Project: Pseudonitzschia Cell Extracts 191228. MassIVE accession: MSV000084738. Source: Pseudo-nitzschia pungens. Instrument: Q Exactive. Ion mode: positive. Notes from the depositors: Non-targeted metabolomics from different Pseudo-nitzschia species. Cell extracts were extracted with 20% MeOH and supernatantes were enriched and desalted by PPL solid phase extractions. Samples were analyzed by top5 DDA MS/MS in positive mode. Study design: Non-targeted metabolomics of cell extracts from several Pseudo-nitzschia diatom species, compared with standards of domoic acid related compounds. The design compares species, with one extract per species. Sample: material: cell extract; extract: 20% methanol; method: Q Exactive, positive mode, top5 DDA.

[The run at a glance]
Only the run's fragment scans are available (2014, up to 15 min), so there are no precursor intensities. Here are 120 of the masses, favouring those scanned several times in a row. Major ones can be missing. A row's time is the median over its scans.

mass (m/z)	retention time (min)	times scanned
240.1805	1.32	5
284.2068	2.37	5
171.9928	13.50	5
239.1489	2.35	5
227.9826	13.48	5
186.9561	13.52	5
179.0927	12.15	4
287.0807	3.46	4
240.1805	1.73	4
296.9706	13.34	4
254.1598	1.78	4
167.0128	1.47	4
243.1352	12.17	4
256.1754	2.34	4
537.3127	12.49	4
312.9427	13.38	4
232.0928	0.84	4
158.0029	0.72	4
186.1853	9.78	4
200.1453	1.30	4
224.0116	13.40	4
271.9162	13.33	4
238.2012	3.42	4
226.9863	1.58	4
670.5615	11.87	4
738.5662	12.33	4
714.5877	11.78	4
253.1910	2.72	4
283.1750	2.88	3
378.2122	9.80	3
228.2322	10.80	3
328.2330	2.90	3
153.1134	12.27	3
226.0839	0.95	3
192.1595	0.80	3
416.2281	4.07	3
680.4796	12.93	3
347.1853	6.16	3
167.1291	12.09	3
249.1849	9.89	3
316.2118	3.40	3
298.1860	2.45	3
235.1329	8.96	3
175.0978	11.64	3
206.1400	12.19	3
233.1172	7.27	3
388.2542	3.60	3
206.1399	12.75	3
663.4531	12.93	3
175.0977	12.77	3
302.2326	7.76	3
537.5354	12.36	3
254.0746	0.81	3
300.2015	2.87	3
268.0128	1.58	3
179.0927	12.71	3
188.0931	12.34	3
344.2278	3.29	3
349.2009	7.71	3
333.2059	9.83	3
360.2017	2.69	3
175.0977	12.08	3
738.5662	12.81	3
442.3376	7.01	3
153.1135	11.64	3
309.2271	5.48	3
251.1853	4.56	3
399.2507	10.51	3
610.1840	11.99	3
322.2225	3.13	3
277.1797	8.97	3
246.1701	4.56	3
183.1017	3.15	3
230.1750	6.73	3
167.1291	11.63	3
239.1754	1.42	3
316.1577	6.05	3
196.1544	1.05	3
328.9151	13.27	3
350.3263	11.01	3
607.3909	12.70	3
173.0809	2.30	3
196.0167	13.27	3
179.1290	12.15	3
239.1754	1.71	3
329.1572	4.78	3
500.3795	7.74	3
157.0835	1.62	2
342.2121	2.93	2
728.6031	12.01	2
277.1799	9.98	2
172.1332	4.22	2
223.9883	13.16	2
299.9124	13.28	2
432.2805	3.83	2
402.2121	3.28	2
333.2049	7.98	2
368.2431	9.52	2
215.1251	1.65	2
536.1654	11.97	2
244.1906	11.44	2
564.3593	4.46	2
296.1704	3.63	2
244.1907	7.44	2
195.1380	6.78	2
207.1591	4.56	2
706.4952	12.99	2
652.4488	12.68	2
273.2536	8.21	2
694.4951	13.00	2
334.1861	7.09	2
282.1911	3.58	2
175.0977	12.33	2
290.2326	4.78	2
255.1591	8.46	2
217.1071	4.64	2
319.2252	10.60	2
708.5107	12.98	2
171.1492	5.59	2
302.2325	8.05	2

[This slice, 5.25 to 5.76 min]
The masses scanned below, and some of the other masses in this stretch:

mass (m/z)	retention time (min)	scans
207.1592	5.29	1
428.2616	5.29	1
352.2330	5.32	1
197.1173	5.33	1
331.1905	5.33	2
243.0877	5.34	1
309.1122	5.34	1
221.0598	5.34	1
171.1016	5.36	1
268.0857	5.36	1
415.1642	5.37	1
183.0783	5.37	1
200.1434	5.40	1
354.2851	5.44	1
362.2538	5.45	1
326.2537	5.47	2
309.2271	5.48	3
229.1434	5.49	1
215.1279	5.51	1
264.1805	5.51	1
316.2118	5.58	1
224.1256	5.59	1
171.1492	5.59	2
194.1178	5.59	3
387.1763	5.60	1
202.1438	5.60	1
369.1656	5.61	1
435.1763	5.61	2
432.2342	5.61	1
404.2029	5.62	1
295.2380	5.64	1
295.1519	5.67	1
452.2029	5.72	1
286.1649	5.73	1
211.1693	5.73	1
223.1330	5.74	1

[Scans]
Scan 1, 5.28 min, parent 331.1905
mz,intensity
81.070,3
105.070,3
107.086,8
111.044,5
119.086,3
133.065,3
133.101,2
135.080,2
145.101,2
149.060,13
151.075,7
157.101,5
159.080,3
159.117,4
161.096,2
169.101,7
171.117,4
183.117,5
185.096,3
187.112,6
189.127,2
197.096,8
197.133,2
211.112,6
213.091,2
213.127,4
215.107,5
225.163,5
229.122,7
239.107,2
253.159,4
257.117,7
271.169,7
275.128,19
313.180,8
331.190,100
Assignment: The ion is C20H27O4+.
Peak assignments:
  m/z 331.190 C20H27O4+ (precursor)
  m/z 313.180 C20H25O3+ loss of H2O
  m/z 275.128 C16H19O4+ loss of C4H8
  m/z 271.169 C18H23O2+ loss of C2H4O2
  m/z 257.117 C16H17O3+ loss of C4H10O
  m/z 253.159 C18H21O+ loss of C2H6O3
  m/z 229.122 C15H17O2+
  m/z 225.163 C17H21+
  m/z 215.107 C14H15O2+
  m/z 213.127 C15H17O+
  m/z 213.091 C14H13O2+
  m/z 211.112 C15H15O+
  m/z 197.133 C15H17+
  m/z 197.096 C14H13O+
  m/z 189.127 C13H17O+
  m/z 187.112 C13H15O+
  m/z 185.096 C13H13O+
  m/z 183.117 C14H15+
  m/z 171.117 C13H15+
  m/z 169.101 C13H13+
  m/z 161.096 C11H13O+
  m/z 159.117 C12H15+
  m/z 159.080 C11H11O+
  m/z 157.101 C12H13+
  m/z 151.075 C9H11O2+
  m/z 149.060 C9H9O2+
  m/z 145.101 C11H13+
  m/z 135.080 C9H11O+
  m/z 133.101 C10H13+
  m/z 133.065 C9H9O+
  m/z 119.086 C9H11+
  m/z 111.044 C6H7O2+
  m/z 107.086 C8H11+
  m/z 105.070 C8H9+
  m/z 81.070 C6H9+

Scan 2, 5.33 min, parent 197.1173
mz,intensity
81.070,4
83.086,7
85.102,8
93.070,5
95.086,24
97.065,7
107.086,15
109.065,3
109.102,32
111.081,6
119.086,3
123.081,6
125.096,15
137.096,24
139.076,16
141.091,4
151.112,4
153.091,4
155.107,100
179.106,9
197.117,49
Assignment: The ion is C11H17O3+.
Peak assignments:
  m/z 197.117 C11H17O3+ (precursor)
  m/z 179.106 C11H15O2+ loss of H2O
  m/z 155.107 C9H15O2+ loss of C2H2O
  m/z 153.091 C9H13O2+ loss of C2H4O
  m/z 141.091 C8H13O2+ loss of C3H4O
  m/z 139.076 C8H11O2+ loss of C3H6O
  m/z 137.096 C9H13O+ loss of C2H4O2
  m/z 125.096 C8H13O+ loss of C3H4O2
  m/z 123.081 C8H11O+ loss of C3H6O2
  m/z 111.081 C7H11O+ loss of C4H6O2
  m/z 109.102 C8H13+ loss of C3H4O3
  m/z 107.086 C8H11+ loss of C3H6O3
  m/z 97.065 C6H9O+
  m/z 95.086 C7H11+
  m/z 93.070 C7H9+
  m/z 85.102 C6H13+
  m/z 83.086 C6H11+

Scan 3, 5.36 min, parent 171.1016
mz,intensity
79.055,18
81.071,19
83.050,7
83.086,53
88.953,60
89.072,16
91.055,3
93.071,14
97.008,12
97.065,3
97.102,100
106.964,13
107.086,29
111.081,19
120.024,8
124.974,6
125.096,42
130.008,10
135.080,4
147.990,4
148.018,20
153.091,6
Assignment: The ion is C9H15O3+.
Candidates, with the chance of each:
  Azelaic acid, O=C(O)CCCCCCCC(=O)O as [M+H-H2O]+, p=0.21
  oxecane-2,10-dione, O=C1CCCCCCCC(=O)O1 as [M+H]+, p=0.06
  something else, p=0.73
Peak assignments:
  m/z 153.091 C9H13O2+ loss of H2O
  m/z 125.096 C8H13O+ loss of CH2O2
  m/z 111.081 C7H11O+ loss of C2H4O2
  m/z 107.086 C8H11+ loss of CH2O2 + H2O
  m/z 97.102 C7H13+ loss of C2H2O3
  m/z 93.071 C7H9+ loss of C2H6O3
  m/z 83.086 C6H11+ loss of C3H4O3
  m/z 83.050 C5H7O+ loss of C4H8O2
  m/z 81.071 C6H9+ loss of C3H6O3
  m/z 79.055 C6H7+ loss of C3H8O3

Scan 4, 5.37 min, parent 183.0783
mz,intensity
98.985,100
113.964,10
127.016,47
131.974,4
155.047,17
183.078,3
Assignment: Triethyl phosphate, CCOP(=O)(OCC)OCC; C6H15O4P, [M+H]+. No standard was run. Class: Organic phosphoric acids and derivatives.
Candidates for C6H15O4P [M+H]+, with the chance of each:
  Triethyl phosphate, CCOP(=O)(OCC)OCC, p=0.98
  something else, p=0.02
Peak assignments:
  m/z 183.078 C6H16O4P+ (precursor)
  m/z 155.047 C4H12O4P+ loss of C2H4
  m/z 127.016 C2H8O4P+ loss of C4H8
  m/z 98.985 H4O4P+ loss of C6H12

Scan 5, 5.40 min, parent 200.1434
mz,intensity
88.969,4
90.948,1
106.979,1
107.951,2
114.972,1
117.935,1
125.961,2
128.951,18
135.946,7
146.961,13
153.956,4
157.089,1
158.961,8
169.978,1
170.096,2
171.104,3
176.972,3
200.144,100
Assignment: Reads as inorganic or metal-containing ion.

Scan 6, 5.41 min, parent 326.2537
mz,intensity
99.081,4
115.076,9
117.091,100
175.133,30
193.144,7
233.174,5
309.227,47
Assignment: [M+NH4]+ of C15H32O6; a weak lead is PPG (5), CC(O)COC(C)COC(C)COC(C)COC(C)CO or something close to it. Class: Organooxygen compounds.
Candidates for C15H32O6 [M+NH4]+, with the chance of each:
  PPG (5), CC(O)COC(C)COC(C)COC(C)COC(C)CO, p=0.33
  OCCCOCCCOCCCOCCCOCCCO, p=0.22
  CC(O)COCC(C)OCC(C)OCC(C)OCC(C)O (in silico), p=0.06
  CC(O)COC(C)COCC(C)OCC(C)OCC(C)O, p=0.04
  CC(O)COCC(C)OC(C)COCC(C)OC(C)CO, p=0.03
  something else, p=0.32
Peak assignments:
  m/z 309.227 C15H33O6+ loss of NH3
  m/z 233.174 C12H25O4+
  m/z 193.144 C9H21O4+
  m/z 175.133 C9H19O3+
  m/z 117.091 C6H13O2+
  m/z 115.076 C6H11O2+

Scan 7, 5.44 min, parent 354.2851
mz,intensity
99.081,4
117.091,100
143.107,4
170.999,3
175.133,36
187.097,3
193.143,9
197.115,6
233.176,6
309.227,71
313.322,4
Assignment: Ion C17H40NO6+, likely [M+NH4]+ of C17H36O6; structure open. Class: Organooxygen compounds.
Candidates for C17H36O6 [M+NH4]+, with the chance of each:
  CCOCC(C)OCC(C)OCC(C)OCC(C)OCC(C)O, p=0.43
  CCOC(C)COC(C)COC(C)COC(C)COC(C)CO, p=0.11
  CCOCCCOCCCOCCCOCCCOCCCO (in silico), p=0.03
  something else, p=0.43
Peak assignments:
  m/z 309.227 C15H33O6+ loss of C2H7N
  m/z 193.143 C9H21O4+
  m/z 175.133 C9H19O3+
  m/z 143.107 C8H15O2+
  m/z 117.091 C6H13O2+
  m/z 99.081 C6H11O+

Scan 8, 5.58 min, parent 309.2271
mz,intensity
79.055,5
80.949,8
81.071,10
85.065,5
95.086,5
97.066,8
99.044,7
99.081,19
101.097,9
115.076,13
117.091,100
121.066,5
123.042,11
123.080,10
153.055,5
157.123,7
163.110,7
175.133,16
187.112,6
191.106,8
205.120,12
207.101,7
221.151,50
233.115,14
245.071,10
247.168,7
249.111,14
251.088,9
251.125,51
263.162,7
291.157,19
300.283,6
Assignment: Elutes with scan 6, and the two masses fit one molecule, C15H32O6, as [M+NH4]+ there and [M+H]+ here. The ion is then C15H33O6+.

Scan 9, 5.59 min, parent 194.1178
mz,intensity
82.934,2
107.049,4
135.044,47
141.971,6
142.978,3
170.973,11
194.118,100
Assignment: The ion is C11H16NO2+. This scan alone may not settle the call.
Peak assignments:
  m/z 194.118 C11H16NO2+ (precursor)
  m/z 135.044 C8H7O2+ loss of C3H9N
  m/z 107.049 C7H7O+ loss of C4H9NO

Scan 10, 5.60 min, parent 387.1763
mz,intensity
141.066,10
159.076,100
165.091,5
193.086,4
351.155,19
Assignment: Ion formula probably C17H27N2O8+.
Peak assignments:
  m/z 351.155 C17H23N2O6+ loss of 2 H2O
  m/z 165.091 C10H13O2+
  m/z 159.076 C6H11N2O3+
  m/z 141.066 C6H9N2O2+

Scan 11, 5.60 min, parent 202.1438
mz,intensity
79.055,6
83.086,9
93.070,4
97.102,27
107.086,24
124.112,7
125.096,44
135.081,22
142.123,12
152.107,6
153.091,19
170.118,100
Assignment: Ion C10H20NO3+, likely [M+H]+ of C10H19NO3; structure open.
Candidates for C10H19NO3 [M+H]+, with the chance of each:
  methyl 9-amino-9-oxononanoate, COC(=O)CCCCCCCC(N)=O, p=0.42
  10-amino-10-oxodecanoic acid, NC(=O)CCCCCCCCC(=O)O, p=0.03
  8-amino-3,6-dimethyl-8-oxooctanoic acid, CC(CCC(C)CC(=O)O)CC(N)=O, p=0.03
  something else, p=0.52
Peak assignments:
  m/z 170.118 C9H16NO2+ loss of CH4O
  m/z 153.091 C9H13O2+
  m/z 152.107 C9H14NO+
  m/z 142.123 C8H16NO+ loss of C2H4O2
  m/z 135.081 C9H11O+
  m/z 125.096 C8H13O+ loss of C2H7NO2
  m/z 124.112 C8H14N+ loss of C2H6O3
  m/z 107.086 C8H11+
  m/z 97.102 C7H13+
  m/z 83.086 C6H11+
  m/z 79.055 C6H7+

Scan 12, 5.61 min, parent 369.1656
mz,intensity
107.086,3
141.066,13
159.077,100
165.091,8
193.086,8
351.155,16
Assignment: The ion is C17H25N2O7+. Class: Carboxylic acids and derivatives.
Peak assignments:
  m/z 351.155 C17H23N2O6+ loss of H2O
  m/z 193.086 C11H13O3+
  m/z 165.091 C10H13O2+
  m/z 159.077 C6H11N2O3+
  m/z 141.066 C6H9N2O2+

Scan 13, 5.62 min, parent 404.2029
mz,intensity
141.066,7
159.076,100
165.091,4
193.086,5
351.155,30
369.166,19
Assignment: Ion formula probably C17H30N3O8+. Another ion of the same compound would help confirm this.
Peak assignments:
  m/z 369.166 C17H25N2O7+ loss of H2O + NH3
  m/z 351.155 C17H23N2O6+ loss of 2 H2O + NH3
  m/z 193.086 C11H13O3+
  m/z 165.091 C10H13O2+
  m/z 159.076 C6H11N2O3+
  m/z 141.066 C6H9N2O2+

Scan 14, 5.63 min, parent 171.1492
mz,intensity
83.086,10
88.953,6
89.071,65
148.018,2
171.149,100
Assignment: Ion C9H19N2O+, likely [M+H]+ of C9H18N2O; structure open.
Candidates for C9H18N2O [M+H]+, with the chance of each:
  2-amino-N-cyclohexylpropanamide, CC(N)C(=O)NC1CCCCC1, p=0.08
  2-(methylamino)-N-(1-methylcyclopentyl)acetamide, CNCC(=O)NC1(C)CCCC1, p=0.04
  1-Cyclohexyl-3-ethylurea, CCNC(=O)NC1CCCCC1, p=0.04
  something else, p=0.84
Peak assignments:
  m/z 171.149 C9H19N2O+ (precursor)
  m/z 89.071 C3H9N2O+ loss of C6H10
  m/z 83.086 C6H11+ loss of C3H8N2O

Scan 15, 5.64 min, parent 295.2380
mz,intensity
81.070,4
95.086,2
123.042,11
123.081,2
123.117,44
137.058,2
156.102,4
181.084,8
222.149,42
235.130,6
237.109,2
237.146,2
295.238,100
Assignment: Ion C17H31N2O2+, likely [M+H]+ of C17H30N2O2; structure open.
Candidates for C17H30N2O2 [M+H]+, with the chance of each:
  CC1(C)CC(N2C(=O)CC(C(C)(C)C)C2=O)CC(C)(C)N1, p=0.07
  CCC(C)C1CC(=O)N(C2CC(C)(C)NC(C)(C)C2)C1=O, p=0.05
  CCCCC1CC(=O)N(C2CC(C)(C)NC(C)(C)C2)C1=O, p=0.04
  CC(C)CC1CC(=O)N(C2CC(C)(C)NC(C)(C)C2)C1=O, p=0.03
  something else, p=0.81
Peak assignments:
  m/z 295.238 C17H31N2O2+ (precursor)
  m/z 222.149 C13H20NO2+ loss of C4H11N
  m/z 156.102 C8H14NO2+
  m/z 123.117 C9H15+
  m/z 123.081 C8H11O+
  m/z 81.070 C6H9+

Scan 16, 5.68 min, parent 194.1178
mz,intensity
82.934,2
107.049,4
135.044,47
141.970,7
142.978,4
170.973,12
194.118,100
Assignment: The ion is C11H16NO2+. This scan alone may not settle the call.
Peak assignments:
  m/z 194.118 C11H16NO2+ (precursor)
  m/z 135.044 C8H7O2+ loss of C3H9N
  m/z 107.049 C7H7O+ loss of C4H9NO

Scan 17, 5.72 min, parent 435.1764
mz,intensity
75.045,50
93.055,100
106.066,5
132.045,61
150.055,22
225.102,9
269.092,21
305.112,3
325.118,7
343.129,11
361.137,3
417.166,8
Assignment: Ion C21H27N2O8+, likely [M+H]+ of C21H26N2O8; structure open. Class: Benzene and substituted derivatives.
Candidates for C21H26N2O8 [M+H]+, with the chance of each:
  O=C(Nc1ccc(Cc2ccc(NC(=O)OCC(O)CO)cc2)cc1)OCC(O)CO (in silico), p=0.20
  O=C(Nc1ccc(Cc2ccc(NC(=O)OC(CO)CO)cc2)cc1)OC(CO)CO, p=0.03
  something else, p=0.77
Peak assignments:
  m/z 417.166 C21H25N2O7+ loss of H2O
  m/z 343.129 C18H19N2O5+ loss of C3H8O3
  m/z 269.092 C15H13N2O3+
  m/z 150.055 C8H8NO2+
  m/z 132.045 C8H6NO+
  m/z 106.066 C7H8N+
  m/z 93.055 C3H9O3+
  m/z 75.045 C3H7O2+

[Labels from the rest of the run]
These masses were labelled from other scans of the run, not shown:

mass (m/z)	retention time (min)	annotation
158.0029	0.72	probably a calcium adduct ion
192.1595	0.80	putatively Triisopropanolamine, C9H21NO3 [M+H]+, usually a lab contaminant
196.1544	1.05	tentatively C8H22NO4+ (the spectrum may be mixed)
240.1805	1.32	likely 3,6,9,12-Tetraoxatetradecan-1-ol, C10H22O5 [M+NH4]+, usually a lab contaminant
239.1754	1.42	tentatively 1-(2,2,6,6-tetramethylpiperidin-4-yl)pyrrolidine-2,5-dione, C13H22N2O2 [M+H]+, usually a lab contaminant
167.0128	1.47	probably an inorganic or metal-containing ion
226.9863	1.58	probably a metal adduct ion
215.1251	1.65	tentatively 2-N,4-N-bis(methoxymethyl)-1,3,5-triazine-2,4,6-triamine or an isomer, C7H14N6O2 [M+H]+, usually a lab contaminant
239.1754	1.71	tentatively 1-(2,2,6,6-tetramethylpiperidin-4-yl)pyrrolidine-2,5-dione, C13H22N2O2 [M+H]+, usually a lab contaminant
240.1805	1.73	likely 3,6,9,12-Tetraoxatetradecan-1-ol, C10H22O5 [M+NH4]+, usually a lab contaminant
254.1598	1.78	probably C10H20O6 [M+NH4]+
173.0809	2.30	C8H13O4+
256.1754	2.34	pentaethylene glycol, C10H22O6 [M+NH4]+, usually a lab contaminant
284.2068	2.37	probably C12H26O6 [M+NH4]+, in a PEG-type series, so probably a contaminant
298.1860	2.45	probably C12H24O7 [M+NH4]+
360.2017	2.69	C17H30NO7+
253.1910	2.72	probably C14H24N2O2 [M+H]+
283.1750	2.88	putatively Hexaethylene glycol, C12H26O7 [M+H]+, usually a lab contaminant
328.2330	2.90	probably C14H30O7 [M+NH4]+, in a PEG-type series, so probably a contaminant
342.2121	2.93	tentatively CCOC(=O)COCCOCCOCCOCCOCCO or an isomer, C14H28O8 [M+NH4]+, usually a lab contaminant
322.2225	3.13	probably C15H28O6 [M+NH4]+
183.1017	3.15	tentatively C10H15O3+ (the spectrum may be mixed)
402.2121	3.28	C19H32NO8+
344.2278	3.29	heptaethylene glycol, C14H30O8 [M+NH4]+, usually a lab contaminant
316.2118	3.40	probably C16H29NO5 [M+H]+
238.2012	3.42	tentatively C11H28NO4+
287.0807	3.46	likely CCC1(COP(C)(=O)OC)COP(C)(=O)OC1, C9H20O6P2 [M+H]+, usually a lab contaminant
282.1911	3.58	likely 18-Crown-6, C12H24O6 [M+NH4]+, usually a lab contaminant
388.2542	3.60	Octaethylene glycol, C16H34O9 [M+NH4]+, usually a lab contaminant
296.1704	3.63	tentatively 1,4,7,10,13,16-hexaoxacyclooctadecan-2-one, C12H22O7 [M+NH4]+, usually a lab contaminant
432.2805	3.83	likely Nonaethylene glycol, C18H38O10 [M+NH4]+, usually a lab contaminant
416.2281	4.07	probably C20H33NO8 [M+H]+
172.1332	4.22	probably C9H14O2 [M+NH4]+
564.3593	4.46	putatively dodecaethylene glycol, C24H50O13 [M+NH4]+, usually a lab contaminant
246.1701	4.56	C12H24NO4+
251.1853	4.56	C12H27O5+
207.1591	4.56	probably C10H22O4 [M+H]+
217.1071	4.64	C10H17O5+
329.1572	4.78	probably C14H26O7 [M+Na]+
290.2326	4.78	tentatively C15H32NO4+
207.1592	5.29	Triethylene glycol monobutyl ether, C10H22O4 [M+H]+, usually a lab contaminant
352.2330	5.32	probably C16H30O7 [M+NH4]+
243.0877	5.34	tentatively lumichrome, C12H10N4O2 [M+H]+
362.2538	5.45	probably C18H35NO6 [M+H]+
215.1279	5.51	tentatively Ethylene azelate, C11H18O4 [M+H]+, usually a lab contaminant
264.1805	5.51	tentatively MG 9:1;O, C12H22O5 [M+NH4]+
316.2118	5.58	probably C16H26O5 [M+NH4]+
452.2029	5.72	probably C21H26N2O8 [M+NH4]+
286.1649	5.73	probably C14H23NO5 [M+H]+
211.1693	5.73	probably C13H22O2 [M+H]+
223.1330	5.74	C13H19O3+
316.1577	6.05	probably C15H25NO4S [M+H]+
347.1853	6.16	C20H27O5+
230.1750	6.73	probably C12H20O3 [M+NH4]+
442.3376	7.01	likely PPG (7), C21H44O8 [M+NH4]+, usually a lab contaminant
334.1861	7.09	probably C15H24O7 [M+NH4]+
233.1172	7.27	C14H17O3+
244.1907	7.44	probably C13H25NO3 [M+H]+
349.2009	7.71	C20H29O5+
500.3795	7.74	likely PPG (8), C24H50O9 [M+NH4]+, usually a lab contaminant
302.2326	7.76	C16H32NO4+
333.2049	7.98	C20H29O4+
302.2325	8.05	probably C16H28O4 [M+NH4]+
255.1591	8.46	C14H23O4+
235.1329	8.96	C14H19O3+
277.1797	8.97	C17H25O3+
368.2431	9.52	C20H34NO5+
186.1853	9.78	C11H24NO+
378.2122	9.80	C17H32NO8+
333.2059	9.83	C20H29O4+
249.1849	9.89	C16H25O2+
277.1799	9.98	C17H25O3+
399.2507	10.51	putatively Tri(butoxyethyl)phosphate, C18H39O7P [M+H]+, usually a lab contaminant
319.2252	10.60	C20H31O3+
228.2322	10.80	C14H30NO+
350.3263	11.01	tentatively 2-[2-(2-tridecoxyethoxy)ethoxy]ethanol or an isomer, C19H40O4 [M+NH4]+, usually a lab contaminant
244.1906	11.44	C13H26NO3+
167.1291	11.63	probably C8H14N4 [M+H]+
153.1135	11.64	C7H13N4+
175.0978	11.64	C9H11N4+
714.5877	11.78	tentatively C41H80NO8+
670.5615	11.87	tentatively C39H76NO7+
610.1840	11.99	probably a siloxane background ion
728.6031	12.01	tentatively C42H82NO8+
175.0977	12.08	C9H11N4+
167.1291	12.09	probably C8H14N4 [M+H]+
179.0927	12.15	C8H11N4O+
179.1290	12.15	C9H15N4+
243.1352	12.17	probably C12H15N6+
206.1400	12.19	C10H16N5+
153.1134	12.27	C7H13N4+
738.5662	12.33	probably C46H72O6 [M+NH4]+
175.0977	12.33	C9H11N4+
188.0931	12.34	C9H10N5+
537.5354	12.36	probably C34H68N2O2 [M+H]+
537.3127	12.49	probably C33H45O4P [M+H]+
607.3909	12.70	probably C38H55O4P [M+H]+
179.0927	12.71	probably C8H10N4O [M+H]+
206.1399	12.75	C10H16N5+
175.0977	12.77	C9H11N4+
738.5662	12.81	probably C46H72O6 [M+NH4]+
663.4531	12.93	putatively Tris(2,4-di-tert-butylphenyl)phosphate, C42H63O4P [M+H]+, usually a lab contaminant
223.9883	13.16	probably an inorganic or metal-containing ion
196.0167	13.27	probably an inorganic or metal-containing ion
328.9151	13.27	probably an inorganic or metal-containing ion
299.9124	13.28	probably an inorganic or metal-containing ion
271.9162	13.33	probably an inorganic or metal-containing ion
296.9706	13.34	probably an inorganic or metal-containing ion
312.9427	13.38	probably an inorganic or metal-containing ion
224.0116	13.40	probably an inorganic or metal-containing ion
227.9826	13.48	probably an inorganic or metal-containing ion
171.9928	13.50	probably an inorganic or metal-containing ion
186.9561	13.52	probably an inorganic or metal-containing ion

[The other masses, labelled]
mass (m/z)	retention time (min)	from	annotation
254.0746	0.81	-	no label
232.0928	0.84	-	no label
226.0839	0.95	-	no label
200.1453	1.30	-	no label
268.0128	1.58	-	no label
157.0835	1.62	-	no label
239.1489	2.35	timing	probably [M+H]+ of the molecule that gives 256.1754 (pentaethylene glycol), usually a lab contaminant
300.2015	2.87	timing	probably [M+NH4]+ of the molecule that gives 283.1750 (putatively Hexaethylene glycol), usually a lab contaminant
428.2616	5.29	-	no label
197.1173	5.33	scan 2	C11H17O3+
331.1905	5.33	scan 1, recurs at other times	C20H27O4+ (perhaps background, or a peak's tail)
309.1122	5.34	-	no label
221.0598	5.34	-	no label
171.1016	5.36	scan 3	C9H15O3+
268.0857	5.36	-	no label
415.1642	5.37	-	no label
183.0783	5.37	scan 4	Triethyl phosphate, C6H15O4P [M+H]+, usually a lab contaminant
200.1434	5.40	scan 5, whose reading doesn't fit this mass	no label
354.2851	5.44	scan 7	probably C17H36O6 [M+NH4]+
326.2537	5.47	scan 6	tentatively PPG (5) or an isomer, C15H32O6 [M+NH4]+, usually a lab contaminant
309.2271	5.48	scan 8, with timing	probably [M+H]+ of the molecule that gives 326.2537 (tentatively PPG (5) or an isomer), usually a lab contaminant
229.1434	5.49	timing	probably [M+H-H2O]+ of the molecule that gives 264.1805 (tentatively MG 9:1;O)
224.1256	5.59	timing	probably [M+Na]+ of the molecule that gives 202.1438 (C10H19NO3)
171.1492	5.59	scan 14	probably C9H18N2O [M+H]+
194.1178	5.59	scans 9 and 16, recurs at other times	probably C11H16NO2+ (perhaps background, or a peak's tail)
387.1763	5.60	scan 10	tentatively C17H27N2O8+
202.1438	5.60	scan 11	probably C10H19NO3 [M+H]+
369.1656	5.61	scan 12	C17H25N2O7+
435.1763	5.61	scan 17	probably C21H26N2O8 [M+H]+
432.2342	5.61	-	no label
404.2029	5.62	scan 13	tentatively C17H30N3O8+
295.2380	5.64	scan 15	probably C17H30N2O2 [M+H]+
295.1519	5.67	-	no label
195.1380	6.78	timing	probably [M+H-H2O]+ of the molecule that gives 230.1750 (C12H20O3)
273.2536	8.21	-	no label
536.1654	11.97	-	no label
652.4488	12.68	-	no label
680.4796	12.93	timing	probably [M+NH4]+ of the molecule that gives 663.4531 (putatively Tris(2,4-di-tert-butylphenyl)phosphate), usually a lab contaminant
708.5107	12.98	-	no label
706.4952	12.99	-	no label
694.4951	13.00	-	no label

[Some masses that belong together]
- At 2.34 min, 2 masses probably come from one molecule, pentaethylene glycol (C10H22O6), usually a lab contaminant: 256.1754 [M+NH4]+ and 239.1489 [M+H]+.
- At 2.88 min, 2 masses probably come from one molecule, putatively Hexaethylene glycol (C12H26O7), usually a lab contaminant: 283.1750 [M+H]+ and 300.2015 [M+NH4]+.
- At 5.47 min, 2 masses probably come from one molecule, tentatively PPG (5) or an isomer (C15H32O6), usually a lab contaminant: 326.2537 [M+NH4]+ and 309.2271 [M+H]+.
- At 5.51 min, 2 masses probably come from one molecule, tentatively MG 9:1;O (C12H22O5): 264.1805 [M+NH4]+ and 229.1434 [M+H-H2O]+.
- At 5.60 min, 2 masses probably come from one molecule, C10H19NO3: 202.1438 [M+H]+ and 224.1256 [M+Na]+.
- At 6.73 min, 2 masses probably come from one molecule, C12H20O3: 230.1750 [M+NH4]+ and 195.1380 [M+H-H2O]+.
- At 12.93 min, 2 masses probably come from one molecule, putatively Tris(2,4-di-tert-butylphenyl)phosphate (C42H63O4P), usually a lab contaminant: 663.4531 [M+H]+ and 680.4796 [M+NH4]+.